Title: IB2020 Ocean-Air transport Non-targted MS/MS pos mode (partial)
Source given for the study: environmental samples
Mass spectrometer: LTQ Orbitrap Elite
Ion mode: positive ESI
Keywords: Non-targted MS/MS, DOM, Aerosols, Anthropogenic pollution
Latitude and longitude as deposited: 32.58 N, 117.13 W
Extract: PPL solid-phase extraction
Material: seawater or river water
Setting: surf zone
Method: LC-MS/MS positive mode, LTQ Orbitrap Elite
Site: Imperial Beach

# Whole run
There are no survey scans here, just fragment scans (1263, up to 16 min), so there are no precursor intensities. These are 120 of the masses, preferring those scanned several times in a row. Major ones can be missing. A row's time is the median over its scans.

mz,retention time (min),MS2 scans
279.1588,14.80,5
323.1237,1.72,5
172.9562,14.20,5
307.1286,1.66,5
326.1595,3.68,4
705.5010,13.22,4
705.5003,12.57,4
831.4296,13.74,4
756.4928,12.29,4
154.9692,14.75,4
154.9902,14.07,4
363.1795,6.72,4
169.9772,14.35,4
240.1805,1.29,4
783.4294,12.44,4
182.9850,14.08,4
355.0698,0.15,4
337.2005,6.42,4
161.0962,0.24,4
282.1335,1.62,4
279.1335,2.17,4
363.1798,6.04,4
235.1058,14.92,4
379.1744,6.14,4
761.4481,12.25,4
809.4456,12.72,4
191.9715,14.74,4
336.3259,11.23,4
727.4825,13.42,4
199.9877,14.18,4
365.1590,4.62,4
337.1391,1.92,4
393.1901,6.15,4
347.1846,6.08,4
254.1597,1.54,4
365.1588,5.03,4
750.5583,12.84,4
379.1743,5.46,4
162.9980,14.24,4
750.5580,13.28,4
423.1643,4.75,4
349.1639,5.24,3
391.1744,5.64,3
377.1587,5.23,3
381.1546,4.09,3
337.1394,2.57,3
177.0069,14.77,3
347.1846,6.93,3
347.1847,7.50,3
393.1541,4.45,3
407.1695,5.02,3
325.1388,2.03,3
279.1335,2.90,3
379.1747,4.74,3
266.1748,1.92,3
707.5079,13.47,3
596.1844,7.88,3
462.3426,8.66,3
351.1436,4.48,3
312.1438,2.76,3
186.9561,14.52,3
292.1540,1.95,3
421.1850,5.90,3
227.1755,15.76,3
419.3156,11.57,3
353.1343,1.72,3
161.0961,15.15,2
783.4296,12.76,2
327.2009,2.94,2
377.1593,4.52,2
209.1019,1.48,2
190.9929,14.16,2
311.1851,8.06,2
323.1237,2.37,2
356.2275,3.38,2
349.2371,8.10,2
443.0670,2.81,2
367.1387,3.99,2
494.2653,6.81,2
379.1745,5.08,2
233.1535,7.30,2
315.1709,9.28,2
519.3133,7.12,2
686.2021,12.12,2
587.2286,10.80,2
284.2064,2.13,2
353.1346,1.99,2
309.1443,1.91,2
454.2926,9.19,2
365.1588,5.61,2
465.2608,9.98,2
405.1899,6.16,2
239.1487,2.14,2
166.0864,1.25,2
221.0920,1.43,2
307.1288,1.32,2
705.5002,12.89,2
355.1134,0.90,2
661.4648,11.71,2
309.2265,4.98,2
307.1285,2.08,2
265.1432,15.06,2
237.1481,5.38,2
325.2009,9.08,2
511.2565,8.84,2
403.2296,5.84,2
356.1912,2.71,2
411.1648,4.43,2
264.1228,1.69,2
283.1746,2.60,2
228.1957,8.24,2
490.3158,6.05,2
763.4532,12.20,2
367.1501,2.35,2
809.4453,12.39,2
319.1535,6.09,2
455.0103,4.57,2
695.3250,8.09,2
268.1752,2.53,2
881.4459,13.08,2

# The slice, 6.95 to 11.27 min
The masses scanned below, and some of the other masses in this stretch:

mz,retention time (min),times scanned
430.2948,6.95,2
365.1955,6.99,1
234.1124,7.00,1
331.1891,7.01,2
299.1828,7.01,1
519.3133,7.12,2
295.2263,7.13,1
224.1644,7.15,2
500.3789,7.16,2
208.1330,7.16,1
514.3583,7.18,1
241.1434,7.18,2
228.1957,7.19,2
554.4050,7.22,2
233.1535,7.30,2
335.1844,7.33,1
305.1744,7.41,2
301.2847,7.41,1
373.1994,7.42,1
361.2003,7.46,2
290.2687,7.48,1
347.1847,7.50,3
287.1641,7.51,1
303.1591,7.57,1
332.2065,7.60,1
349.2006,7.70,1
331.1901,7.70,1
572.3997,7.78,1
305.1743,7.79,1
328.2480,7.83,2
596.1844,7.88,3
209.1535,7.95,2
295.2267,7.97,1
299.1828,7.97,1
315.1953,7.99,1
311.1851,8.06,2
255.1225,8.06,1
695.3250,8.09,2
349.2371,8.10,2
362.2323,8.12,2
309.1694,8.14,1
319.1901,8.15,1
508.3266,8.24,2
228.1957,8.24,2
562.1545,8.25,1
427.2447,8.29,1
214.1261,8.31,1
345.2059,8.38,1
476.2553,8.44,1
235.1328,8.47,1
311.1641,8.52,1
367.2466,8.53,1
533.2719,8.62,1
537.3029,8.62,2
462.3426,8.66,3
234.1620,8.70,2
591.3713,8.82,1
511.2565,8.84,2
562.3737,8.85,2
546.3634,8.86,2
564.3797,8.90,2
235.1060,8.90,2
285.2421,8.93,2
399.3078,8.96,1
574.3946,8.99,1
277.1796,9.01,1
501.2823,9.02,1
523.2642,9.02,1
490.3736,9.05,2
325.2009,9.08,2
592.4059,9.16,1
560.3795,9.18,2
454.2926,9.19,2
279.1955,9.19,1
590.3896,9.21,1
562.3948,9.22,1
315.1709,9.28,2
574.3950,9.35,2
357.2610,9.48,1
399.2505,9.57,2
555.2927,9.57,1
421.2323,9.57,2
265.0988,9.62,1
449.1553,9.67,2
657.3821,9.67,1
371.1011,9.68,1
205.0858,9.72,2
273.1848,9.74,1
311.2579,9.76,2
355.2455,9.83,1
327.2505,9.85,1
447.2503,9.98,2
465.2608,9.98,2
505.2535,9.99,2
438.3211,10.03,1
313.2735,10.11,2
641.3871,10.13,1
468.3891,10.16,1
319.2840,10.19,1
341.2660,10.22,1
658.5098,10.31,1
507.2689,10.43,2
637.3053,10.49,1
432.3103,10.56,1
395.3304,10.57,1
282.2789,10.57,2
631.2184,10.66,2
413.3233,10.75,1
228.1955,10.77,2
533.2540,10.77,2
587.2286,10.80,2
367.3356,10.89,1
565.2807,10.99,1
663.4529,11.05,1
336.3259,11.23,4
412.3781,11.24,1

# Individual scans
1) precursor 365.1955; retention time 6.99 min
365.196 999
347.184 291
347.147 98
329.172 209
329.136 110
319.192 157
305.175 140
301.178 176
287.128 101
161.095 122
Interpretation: Composition C20H29O6+; not identified further.
Peaks: 161.095: C11H13O+; 301.178: C19H25O3+ (CH2O2 + H2O lost); 347.184: C20H27O5+ (H2O lost); 365.196: C20H29O6+ precursor

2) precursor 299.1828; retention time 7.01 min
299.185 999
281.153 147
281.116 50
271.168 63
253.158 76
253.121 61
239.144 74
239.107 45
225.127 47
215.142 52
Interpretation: Likely calcium adduct ion: CaC14H31N2S+.

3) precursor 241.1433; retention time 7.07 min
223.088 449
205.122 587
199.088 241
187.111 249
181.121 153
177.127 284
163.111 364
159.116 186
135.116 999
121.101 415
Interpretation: Likely formula C13H20O4 ([M+H]+, ion C13H21O4+).
Peaks: 121.101: C9H13+; 135.116: C10H15+; 159.116: C12H15+; 163.111: C11H15O+ (C2H6O3 lost); 177.127: C12H17O+ (CH2O2 + H2O lost); 181.121: C11H17O2+ (C2H4O2 lost); 187.111: C13H15O+ (3 H2O lost); 205.122: C13H17O2+ (2 H2O lost)

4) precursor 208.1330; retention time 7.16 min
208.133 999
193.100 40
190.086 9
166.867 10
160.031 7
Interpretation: Composition C12H18NO2+; not identified further. A better scan would help confirm this.

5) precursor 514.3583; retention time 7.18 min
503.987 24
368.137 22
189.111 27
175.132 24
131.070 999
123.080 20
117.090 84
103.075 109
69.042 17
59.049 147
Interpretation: Likely formula C24H48O10 ([M+NH4]+, ion C24H52NO10+).
Candidates for C24H48O10 [M+NH4]+, with the chance of each: CC(O)COC(C)COC(C)COC(C)COC(C)COC(C)COC(C)COC(C)C(=O)O (in silico) (0.16); CC(O)COC(C)COC(C)COC(C)C(=O)OC(C)COC(C)COC(C)COC(C)CO (0.08); CC(O)COC(C)COC(C)COC(C)COC(C)COC(C)COC(C)COCCC(=O)O (0.04); something else (0.72)
Peaks: 59.049: C3H7O+; 103.075: C5H11O2+; 117.090: C6H13O2+; 131.070: C6H11O3+

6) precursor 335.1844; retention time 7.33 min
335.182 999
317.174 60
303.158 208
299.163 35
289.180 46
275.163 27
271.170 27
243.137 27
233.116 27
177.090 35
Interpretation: Composition C19H27O5+; not identified further.
Peaks: 177.090: C11H13O2+; 233.116: C14H17O3+; 243.137: C16H19O2+ (C3H8O3 lost); 275.163: C17H23O3+ (C2H4O2 lost); 299.163: C19H23O3+ (2 H2O lost); 303.158: C18H23O4+ (CH4O lost); 317.174: C19H25O4+ (H2O lost); 335.182: C19H27O5+ precursor

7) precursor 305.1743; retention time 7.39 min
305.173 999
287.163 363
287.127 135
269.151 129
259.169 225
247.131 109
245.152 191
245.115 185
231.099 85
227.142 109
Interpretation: Composition C18H25O4+; not identified further.
Peaks: 227.142: C16H19O+ (C2H6O3 lost); 245.115: C15H17O3+ (C3H8O lost); 245.152: C16H21O2+ (C2H4O2 lost); 247.131: C15H19O3+ (C3H6O lost); 259.169: C17H23O2+ (CH2O2 lost); 269.151: C18H21O2+ (2 H2O lost); 287.163: C18H23O3+ (H2O lost); 305.173: C18H25O4+ precursor

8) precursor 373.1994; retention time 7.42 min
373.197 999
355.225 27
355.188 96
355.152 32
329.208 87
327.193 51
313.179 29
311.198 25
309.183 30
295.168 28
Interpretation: Best ion formula, uncertain: C22H29O5+.
Peaks: 295.168: C20H23O2+ (C2H6O3 lost); 309.183: C21H25O2+ (CH2O2 + H2O lost); 313.179: C20H25O3+ (C2H4O2 lost); 327.193: C21H27O3+ (CH2O2 lost); 355.188: C22H27O4+ (H2O lost); 373.197: C22H29O5+ precursor

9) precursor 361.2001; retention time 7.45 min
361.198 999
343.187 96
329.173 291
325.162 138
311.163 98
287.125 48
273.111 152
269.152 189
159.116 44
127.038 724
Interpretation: Composition C21H29O5+; not identified further.
Peaks: 127.038: C6H7O3+; 159.116: C12H15+; 269.152: C18H21O2+ (C3H8O3 lost); 273.111: C16H17O4+ (C5H12O lost); 311.163: C20H23O3+; 329.173: C20H25O4+ (CH4O lost); 361.198: C21H29O5+ precursor

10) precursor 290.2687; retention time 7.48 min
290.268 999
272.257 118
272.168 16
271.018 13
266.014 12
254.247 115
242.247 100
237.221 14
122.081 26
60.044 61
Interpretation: Likely formula C16H35NO3 ([M+H]+, ion C16H36NO3+).
Peaks: 60.044: C2H6NO+; 122.081: C4H12NO3+; 242.247: C15H32NO+ (CH4O2 lost); 254.247: C16H32NO+ (2 H2O lost); 272.257: C16H34NO2+ (H2O lost); 290.268: C16H36NO3+ precursor

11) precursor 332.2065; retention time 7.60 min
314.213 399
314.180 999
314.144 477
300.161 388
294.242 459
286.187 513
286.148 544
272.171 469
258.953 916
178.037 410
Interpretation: Best ion formula, uncertain: C16H30NO6+. This ion alone may not settle the call.

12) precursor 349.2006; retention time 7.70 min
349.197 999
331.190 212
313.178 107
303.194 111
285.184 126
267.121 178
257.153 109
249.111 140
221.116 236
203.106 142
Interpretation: Composition C20H29O5+; not identified further.
Peaks: 203.106: C13H15O2+; 221.116: C13H17O3+; 249.111: C14H17O4+; 257.153: C17H21O2+ (C3H8O3 lost); 267.121: C14H19O5+ (C6H10 lost); 285.184: C19H25O2+ (CH2O2 + H2O lost); 303.194: C19H27O3+ (CH2O2 lost); 313.178: C20H25O3+ (2 H2O lost); 331.190: C20H27O4+ (H2O lost); 349.197: C20H29O5+ precursor

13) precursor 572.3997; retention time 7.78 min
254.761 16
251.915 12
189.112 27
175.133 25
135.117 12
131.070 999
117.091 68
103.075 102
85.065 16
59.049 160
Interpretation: Likely formula C27H54O11 ([M+NH4]+, ion C27H58NO11+).
Candidates for C27H54O11 [M+NH4]+, with the chance of each: CC(O)COC(C)COC(C)COC(C)COC(C)COC(C)COC(C)COC(C)COC(C)C(=O)O (in silico) (0.21); CC(O)COC(C)COC(C)COC(C)C(=O)OC(C)COC(C)COC(C)COC(C)COC(C)CO (0.06); CC(O)COC(C)COC(C)COC(C)COC(C)COC(C)COC(C)COC(C)COCCC(=O)O (0.04); something else (0.69)
Peaks: 59.049: C3H7O+; 103.075: C5H11O2+; 117.091: C6H13O2+; 131.070: C6H11O3+

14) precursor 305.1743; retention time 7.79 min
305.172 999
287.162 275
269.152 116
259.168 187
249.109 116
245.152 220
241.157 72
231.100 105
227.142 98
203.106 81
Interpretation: Composition C18H25O4+; not identified further.
Peaks: 203.106: C13H15O2+; 227.142: C16H19O+ (C2H6O3 lost); 231.100: C14H15O3+ (C4H10O lost); 241.157: C17H21O+ (CH2O2 + H2O lost); 245.152: C16H21O2+ (C2H4O2 lost); 259.168: C17H23O2+ (CH2O2 lost); 269.152: C18H21O2+ (2 H2O lost); 287.162: C18H23O3+ (H2O lost); 305.172: C18H25O4+ precursor

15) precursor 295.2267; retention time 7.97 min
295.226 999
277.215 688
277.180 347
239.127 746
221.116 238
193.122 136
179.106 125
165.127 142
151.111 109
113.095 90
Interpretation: Best ion formula, uncertain: C18H31O3+.
Peaks: 113.095: C7H13O+; 151.111: C10H15O+; 165.127: C11H17O+; 179.106: C11H15O2+; 193.122: C12H17O2+; 277.215: C18H29O2+ (H2O lost); 295.226: C18H31O3+ precursor

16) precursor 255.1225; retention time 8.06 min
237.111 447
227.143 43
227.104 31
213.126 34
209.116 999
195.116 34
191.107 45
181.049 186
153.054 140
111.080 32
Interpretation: Composition C13H19O5+; not identified further.
Peaks: 153.054: C8H9O3+; 181.049: C9H9O4+ (C4H10O lost); 191.107: C12H15O2+ (CH2O2 + H2O lost); 209.116: C12H17O3+ (CH2O2 lost); 237.111: C13H17O4+ (H2O lost)

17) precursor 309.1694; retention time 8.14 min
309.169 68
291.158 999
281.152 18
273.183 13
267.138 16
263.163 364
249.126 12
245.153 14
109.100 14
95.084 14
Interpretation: Likely formula C17H24O5 ([M+H]+, ion C17H25O5+).
Peaks: 263.163: C16H23O3+ (CH2O2 lost); 291.158: C17H23O4+ (H2O lost); 309.169: C17H25O5+ precursor

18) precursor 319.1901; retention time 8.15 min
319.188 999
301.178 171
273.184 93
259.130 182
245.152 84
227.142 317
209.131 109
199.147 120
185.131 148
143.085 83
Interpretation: Composition C19H27O4+; not identified further.
Peaks: 143.085: C11H11+; 185.131: C14H17+; 199.147: C15H19+; 209.131: C16H17+; 227.142: C16H19O+ (C3H8O3 lost); 245.152: C16H21O2+ (C3H6O2 lost); 273.184: C18H25O2+ (CH2O2 lost); 301.178: C19H25O3+ (H2O lost); 319.188: C19H27O4+ precursor

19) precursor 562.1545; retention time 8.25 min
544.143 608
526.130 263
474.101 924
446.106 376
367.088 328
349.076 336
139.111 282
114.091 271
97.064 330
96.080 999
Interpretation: Neutral losses: H2O to 544.143. By mass alone: 139.111 C9H15O+, 114.091 C6H12NO+, 97.064 C6H9O+, 96.080 C6H10N+.

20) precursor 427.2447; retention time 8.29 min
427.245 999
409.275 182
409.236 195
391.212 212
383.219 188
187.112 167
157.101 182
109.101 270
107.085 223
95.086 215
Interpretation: Best ion formula, uncertain: C24H36NaO5+.

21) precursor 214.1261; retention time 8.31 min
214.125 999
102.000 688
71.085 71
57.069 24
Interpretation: [M+H]+ of C11H19NOS: Octhilinone, CCCCCCCCn1sccc1=O.
Candidates for C11H19NOS [M+H]+, with the chance of each: Octhilinone, CCCCCCCCn1sccc1=O (0.97); something else (0.03)
Peaks: 71.085: C5H11+; 102.000: C3H4NOS+; 214.125: C11H20NOS+ precursor

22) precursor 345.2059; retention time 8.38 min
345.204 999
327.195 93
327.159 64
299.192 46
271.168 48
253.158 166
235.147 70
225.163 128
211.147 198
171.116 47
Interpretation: Composition C21H29O4+; not identified further.
Peaks: 171.116: C13H15+; 211.147: C16H19+; 225.163: C17H21+; 235.147: C18H19+; 253.158: C18H21O+ (C3H8O3 lost); 271.168: C18H23O2+ (C3H6O2 lost); 345.204: C21H29O4+ precursor

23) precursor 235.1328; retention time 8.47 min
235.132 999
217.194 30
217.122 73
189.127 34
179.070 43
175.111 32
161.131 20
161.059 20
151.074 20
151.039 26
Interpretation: Likely formula C14H18O3 ([M+H]+, ion C14H19O3+).
Candidates for C14H18O3 [M+H]+, with the chance of each: CC(C)=CCCC1=CCC2C(=O)OC(=O)C2C1 (0.10); CC(C)=CCC1C(C)=CCC2C(=O)OC(=O)C21 (0.05); something else (0.85)
Peaks: 151.039: C8H7O3+ (C6H12 lost); 151.074: C9H11O2+ (C5H8O lost); 161.059: C10H9O2+ (C4H10O lost); 161.131: C12H17+ (C2H2O3 lost); 175.111: C12H15O+ (C2H4O2 lost); 179.070: C10H11O3+ (C4H8 lost); 189.127: C13H17O+ (CH2O2 lost); 217.122: C14H17O2+ (H2O lost); 235.132: C14H19O3+ precursor

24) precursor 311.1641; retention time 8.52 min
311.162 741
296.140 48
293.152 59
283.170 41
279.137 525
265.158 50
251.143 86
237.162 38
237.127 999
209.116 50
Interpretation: Composition C20H23O3+; not identified further.
Peaks: 209.116: C12H17O3+; 237.127: C17H17O+ (C3H6O2 lost); 251.143: C18H19O+ (C2H4O2 lost); 265.158: C19H21O+ (CH2O2 lost); 279.137: C19H19O2+ (CH4O lost); 293.152: C20H21O2+ (H2O lost); 311.162: C20H23O3+ precursor

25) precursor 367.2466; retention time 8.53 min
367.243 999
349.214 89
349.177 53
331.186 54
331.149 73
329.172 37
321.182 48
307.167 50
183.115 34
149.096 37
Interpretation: By mass alone: 149.096 C10H13O+.

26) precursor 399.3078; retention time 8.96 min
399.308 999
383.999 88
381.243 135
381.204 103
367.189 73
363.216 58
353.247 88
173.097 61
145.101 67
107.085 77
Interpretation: By mass alone: 145.101 C11H13+, 107.085 C8H11+.

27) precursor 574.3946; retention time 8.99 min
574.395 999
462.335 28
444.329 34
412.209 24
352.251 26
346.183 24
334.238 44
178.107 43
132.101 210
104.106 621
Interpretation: By mass alone: 132.101 C6H14NO2+, 104.106 C5H14NO+. Commonly read as 104.106 (choline), though other structures fit.

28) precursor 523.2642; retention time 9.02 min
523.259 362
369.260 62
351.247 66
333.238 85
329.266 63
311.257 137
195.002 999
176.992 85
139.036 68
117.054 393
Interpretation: Likely formula C22H45O10P ([M+Na]+, ion C22H45NaO10P+).
Peaks: 117.054: C5H9O3+; 139.036: C5H8NaO3+; 176.992: C3H7NaO5P+; 195.002: C3H9NaO6P+; 311.257: C19H35O3+; 369.260: C19H38NaO5+; 523.259: C22H45NaO10P+ precursor

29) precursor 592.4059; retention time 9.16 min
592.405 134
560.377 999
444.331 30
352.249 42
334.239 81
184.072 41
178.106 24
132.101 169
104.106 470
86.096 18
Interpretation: Neutral losses: CH4O to 560.377. By mass alone: 132.101 C6H14NO2+, 104.106 C5H14NO+. Commonly read as 104.106 (choline), though other structures fit.

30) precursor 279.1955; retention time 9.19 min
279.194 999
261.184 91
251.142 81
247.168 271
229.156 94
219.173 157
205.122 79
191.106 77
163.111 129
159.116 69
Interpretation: Composition C17H27O3+; not identified further.
Peaks: 159.116: C12H15+; 163.111: C11H15O+; 191.106: C12H15O2+ (C5H12O lost); 205.122: C13H17O2+ (C4H10O lost); 219.173: C15H23O+ (C2H4O2 lost); 247.168: C16H23O2+ (CH4O lost); 261.184: C17H25O2+ (H2O lost); 279.194: C17H27O3+ precursor

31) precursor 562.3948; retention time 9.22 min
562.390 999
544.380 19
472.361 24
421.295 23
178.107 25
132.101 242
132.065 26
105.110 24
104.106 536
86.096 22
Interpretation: Tentative formulas, best first: C29H56NO9+ 0.59. If C29H56NO9+: assigned ions: 472.361 C26H50NO6+, 178.107 C7H16NO4+, 132.101 C6H14NO2+, 132.065 C5H10NO3+, 104.106 C5H14NO+, 86.096 C5H12N+.

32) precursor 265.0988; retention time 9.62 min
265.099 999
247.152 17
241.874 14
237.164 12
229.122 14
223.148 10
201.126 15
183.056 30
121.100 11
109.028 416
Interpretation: Best ion formula, uncertain: C13H17N2O2S+.
Peaks: 109.028: C6H5O2+; 265.099: C13H17N2O2S+ precursor

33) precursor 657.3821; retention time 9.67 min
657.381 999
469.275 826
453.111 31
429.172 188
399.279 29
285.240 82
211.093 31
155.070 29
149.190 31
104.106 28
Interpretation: Best ion formula, uncertain: C32H58NaO12+. This ion alone may not settle the call.
Peaks: 285.240: C17H33O3+; 429.172: C18H30NaO10+; 469.275: C23H42NaO8+; 657.381: C32H58NaO12+ precursor

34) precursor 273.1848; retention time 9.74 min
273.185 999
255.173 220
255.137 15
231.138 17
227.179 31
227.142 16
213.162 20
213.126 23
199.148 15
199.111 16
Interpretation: Composition C18H25O2+; not identified further.
Peaks: 199.111: C14H15O+ (C4H10O lost); 199.148: C15H19+ (C3H6O2 lost); 213.126: C15H17O+ (C3H8O lost); 213.162: C16H21+ (C2H4O2 lost); 227.142: C16H19O+ (C2H6O lost); 227.179: C17H23+ (CH2O2 lost); 231.138: C15H19O2+ (C3H6 lost); 255.173: C18H23O+ (H2O lost); 273.185: C18H25O2+ precursor

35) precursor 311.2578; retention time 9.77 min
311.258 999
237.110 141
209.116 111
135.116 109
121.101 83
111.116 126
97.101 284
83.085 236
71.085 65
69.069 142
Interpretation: Composition C19H35O3+; not identified further. Class: Glycerolipids.
Peaks: 69.069: C5H9+; 71.085: C5H11+; 83.085: C6H11+; 97.101: C7H13+; 111.116: C8H15+; 121.101: C9H13+; 135.116: C10H15+; 311.258: C19H35O3+ precursor

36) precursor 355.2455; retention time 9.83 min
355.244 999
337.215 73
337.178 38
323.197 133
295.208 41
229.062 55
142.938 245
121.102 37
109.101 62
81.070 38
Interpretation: By mass alone: 109.101 C8H13+.

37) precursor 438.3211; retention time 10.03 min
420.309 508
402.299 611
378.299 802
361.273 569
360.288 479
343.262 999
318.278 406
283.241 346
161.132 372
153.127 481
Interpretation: Composition C25H44NO5+; not identified further.
Peaks: 153.127: C10H17O+; 161.132: C12H17+; 318.278: C21H36NO+; 343.262: C23H35O2+; 360.288: C23H38NO2+ (C2H6O3 lost); 361.273: C23H37O3+ (C2H7NO2 lost); 378.299: C23H40NO3+ (C2H4O2 lost); 402.299: C25H40NO3+ (2 H2O lost); 420.309: C25H42NO4+ (H2O lost)

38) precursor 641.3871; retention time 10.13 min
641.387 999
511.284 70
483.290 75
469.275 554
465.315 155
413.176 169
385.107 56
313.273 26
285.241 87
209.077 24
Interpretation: Not annotated.

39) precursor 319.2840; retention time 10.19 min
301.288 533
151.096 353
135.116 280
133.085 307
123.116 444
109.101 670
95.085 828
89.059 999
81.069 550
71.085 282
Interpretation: Likely formula C18H38O4 ([M+H]+, ion C18H39O4+).
Candidates for C18H38O4 [M+H]+, with the chance of each: Triethylene Glycol Monododecyl Ether, CCCCCCCCCCCCOCCOCCOCCO (0.20); something else (0.80)
Peaks: 71.085: C5H11+; 81.069: C6H9+; 95.085: C7H11+; 109.101: C8H13+; 123.116: C9H15+; 135.116: C10H15+; 151.096: C6H15O4+

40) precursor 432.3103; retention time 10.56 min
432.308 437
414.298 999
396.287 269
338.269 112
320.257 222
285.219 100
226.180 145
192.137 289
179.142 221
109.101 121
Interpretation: Composition C26H42NO4+; not identified further.
Peaks: 109.101: C8H13+; 179.142: C12H19O+; 192.137: C12H18NO+; 226.180: C13H24NO2+; 320.257: C20H34NO2+; 396.287: C26H38NO2+ (2 H2O lost); 414.298: C26H40NO3+ (H2O lost); 432.308: C26H42NO4+ precursor

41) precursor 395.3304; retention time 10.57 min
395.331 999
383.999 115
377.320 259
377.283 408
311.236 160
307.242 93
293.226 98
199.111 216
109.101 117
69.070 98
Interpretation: Composition C28H43O+; not identified further.

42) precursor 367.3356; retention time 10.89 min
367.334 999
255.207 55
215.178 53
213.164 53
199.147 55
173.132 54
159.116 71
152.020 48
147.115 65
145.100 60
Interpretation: Composition C27H43+; not identified further.
Candidates for C27H46O2 [M+H-2H2O]+, with the chance of each: CC(C)CCCC(C)C1CCC2C3CC=C4CC(O)CCC4(C)C3CC(O)C12C (0.15); 26-hydroxycholesterol, CC(CO)CCCC(C)C1CCC2C3CC=C4CC(O)CCC4(C)C3CCC12C (0.06); 25-Hydroxycholesterol, CC(CCCC(C)(C)O)C1CCC2C3CC=C4CC(O)CCC4(C)C3CCC12C (0.04); CC(C)CCCC(C)C1CC(O)C2C3=CCC4CC(O)CCC4(C)C3CCC12C (0.04); something else (0.71)
Peaks: 145.100: C11H13+; 147.115: C11H15+; 159.116: C12H15+; 173.132: C13H17+; 199.147: C15H19+; 213.164: C16H21+; 215.178: C16H23+; 367.334: C27H43+ precursor

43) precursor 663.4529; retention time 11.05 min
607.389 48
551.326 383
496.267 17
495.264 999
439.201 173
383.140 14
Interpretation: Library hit: Tris(2,4-di-tert-butylphenyl)phosphate; C42H63O4P; [M+H]+; CC(C)(C)c1ccc(OP(=O)(Oc2ccc(C(C)(C)C)cc2C(C)(C)C)Oc2ccc(C(C)(C)C)cc2C(C)(C)C)c(C(C)(C)C)c1.
Peaks: 383.140: C22H24O4P+; 439.201: C26H32O4P+; 495.264: C30H40O4P+; 551.326: C34H48O4P+; 607.389: C38H56O4P+ (C4H8 lost)

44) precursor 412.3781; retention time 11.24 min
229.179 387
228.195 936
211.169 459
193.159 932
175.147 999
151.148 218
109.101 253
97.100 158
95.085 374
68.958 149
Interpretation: Composition C25H50NO3+; not identified further.
Peaks: 95.085: C7H11+; 97.100: C7H13+; 109.101: C8H13+; 151.148: C11H19+; 175.147: C13H19+; 211.169: C13H23O2+; 228.195: C13H26NO2+; 229.179: C13H25O3+

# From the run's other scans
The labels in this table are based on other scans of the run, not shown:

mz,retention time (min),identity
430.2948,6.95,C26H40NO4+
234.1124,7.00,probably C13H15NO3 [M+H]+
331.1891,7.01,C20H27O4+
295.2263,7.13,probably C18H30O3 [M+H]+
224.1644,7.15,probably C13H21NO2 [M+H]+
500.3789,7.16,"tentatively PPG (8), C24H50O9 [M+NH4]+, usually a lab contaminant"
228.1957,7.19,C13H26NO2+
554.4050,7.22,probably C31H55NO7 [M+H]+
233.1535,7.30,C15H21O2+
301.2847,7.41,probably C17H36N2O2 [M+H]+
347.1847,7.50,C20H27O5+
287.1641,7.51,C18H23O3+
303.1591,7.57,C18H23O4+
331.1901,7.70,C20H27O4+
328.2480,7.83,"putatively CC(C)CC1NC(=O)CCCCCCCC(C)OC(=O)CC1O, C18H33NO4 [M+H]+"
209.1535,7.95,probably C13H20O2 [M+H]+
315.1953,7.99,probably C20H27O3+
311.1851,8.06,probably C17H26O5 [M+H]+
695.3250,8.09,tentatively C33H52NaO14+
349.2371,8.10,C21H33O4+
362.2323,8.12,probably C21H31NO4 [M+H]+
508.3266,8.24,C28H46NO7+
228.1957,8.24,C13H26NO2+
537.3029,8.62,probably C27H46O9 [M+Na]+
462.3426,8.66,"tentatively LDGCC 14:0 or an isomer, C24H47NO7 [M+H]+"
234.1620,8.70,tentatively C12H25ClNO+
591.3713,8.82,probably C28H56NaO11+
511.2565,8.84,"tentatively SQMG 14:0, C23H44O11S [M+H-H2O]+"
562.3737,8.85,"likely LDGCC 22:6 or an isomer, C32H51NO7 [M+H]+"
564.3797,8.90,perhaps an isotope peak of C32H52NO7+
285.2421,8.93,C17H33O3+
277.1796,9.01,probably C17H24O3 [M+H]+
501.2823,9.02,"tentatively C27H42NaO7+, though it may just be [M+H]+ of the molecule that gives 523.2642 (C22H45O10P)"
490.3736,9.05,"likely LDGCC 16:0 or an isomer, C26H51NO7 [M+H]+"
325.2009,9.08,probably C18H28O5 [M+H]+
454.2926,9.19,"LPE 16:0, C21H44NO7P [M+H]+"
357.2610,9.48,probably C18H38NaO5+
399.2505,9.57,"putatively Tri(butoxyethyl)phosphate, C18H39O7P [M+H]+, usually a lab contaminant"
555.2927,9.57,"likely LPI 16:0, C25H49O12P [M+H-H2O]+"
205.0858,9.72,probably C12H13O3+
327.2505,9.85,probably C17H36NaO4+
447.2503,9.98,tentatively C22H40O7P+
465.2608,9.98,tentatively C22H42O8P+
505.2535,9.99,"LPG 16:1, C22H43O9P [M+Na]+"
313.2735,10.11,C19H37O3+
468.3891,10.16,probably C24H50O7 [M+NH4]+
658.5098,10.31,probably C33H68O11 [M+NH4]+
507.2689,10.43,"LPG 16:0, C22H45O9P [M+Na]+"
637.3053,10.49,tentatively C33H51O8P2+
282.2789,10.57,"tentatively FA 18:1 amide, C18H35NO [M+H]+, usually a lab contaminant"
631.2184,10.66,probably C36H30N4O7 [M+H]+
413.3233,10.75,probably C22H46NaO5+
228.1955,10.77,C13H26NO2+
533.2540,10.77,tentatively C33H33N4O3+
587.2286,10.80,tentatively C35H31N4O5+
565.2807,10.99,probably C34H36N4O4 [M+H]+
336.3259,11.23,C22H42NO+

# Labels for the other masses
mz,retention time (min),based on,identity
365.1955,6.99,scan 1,C20H29O6+
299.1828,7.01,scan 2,probably a calcium adduct ion
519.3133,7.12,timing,probably [M+Na]+ of the molecule that gives 514.3583 (C24H48O10)
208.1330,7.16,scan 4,probably C12H18NO2+
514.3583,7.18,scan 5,probably C24H48O10 [M+NH4]+
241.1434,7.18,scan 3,probably C13H20O4 [M+H]+
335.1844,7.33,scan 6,C19H27O5+
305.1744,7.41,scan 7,C18H25O4+
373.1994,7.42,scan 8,tentatively C22H29O5+
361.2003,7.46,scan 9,C21H29O5+
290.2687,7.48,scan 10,probably C16H35NO3 [M+H]+
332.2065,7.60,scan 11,tentatively C16H30NO6+
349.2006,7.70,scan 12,C20H29O5+
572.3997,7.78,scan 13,probably C27H54O11 [M+NH4]+
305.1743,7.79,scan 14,C18H25O4+
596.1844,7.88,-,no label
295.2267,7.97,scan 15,tentatively C18H31O3+
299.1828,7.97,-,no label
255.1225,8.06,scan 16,C13H19O5+
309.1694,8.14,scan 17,probably C17H24O5 [M+H]+
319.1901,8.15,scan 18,C19H27O4+
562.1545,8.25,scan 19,no label
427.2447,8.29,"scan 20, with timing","tentatively C24H36NaO5+, though it may just be [2M+H]+ of the molecule that gives 214.1261 (Octhilinone), usually a lab contaminant"
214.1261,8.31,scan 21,"Octhilinone, C11H19NOS [M+H]+, usually a lab contaminant"
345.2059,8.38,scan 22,C21H29O4+
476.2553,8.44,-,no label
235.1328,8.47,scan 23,probably C14H18O3 [M+H]+
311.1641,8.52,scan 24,C20H23O3+
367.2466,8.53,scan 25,no label
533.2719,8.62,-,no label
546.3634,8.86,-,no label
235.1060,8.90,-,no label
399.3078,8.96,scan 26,no label
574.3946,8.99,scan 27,no label
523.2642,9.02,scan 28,probably C22H45O10P [M+Na]+
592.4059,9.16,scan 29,no label
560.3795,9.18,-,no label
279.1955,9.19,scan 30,C17H27O3+
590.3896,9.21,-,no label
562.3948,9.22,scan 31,no label
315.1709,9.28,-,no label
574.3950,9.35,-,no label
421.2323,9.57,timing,"probably [M+Na]+ of the molecule that gives 399.2505 (putatively Tri(butoxyethyl)phosphate), usually a lab contaminant"
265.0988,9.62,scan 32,tentatively C13H17N2O2S+
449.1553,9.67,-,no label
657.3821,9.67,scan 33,tentatively C32H58NaO12+
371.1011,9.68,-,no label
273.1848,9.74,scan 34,C18H25O2+
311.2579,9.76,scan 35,C19H35O3+
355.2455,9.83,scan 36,no label
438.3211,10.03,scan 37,C25H44NO5+
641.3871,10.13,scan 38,no label
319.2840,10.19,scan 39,probably C18H38O4 [M+H]+
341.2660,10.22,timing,probably [M+Na]+ of the molecule that gives 319.2840 (C18H38O4)
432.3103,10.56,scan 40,C26H42NO4+
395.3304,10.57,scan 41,probably C28H43O+
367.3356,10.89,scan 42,C27H43+
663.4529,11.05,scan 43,"putatively Tris(2,4-di-tert-butylphenyl)phosphate, C42H63O4P [M+H]+, usually a lab contaminant"
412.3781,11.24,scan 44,C25H50NO3+

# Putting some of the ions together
- At 7.18 min, 2 masses probably come from one molecule, C24H48O10: 514.3583 [M+NH4]+ and 519.3133 [M+Na]+.
- At 9.57 min, 2 masses probably come from one molecule, putatively Tri(butoxyethyl)phosphate (C18H39O7P), usually a lab contaminant: 399.2505 [M+H]+ and 421.2323 [M+Na]+.
- At 10.19 min, 2 masses probably come from one molecule, C18H38O4: 319.2840 [M+H]+ and 341.2660 [M+Na]+.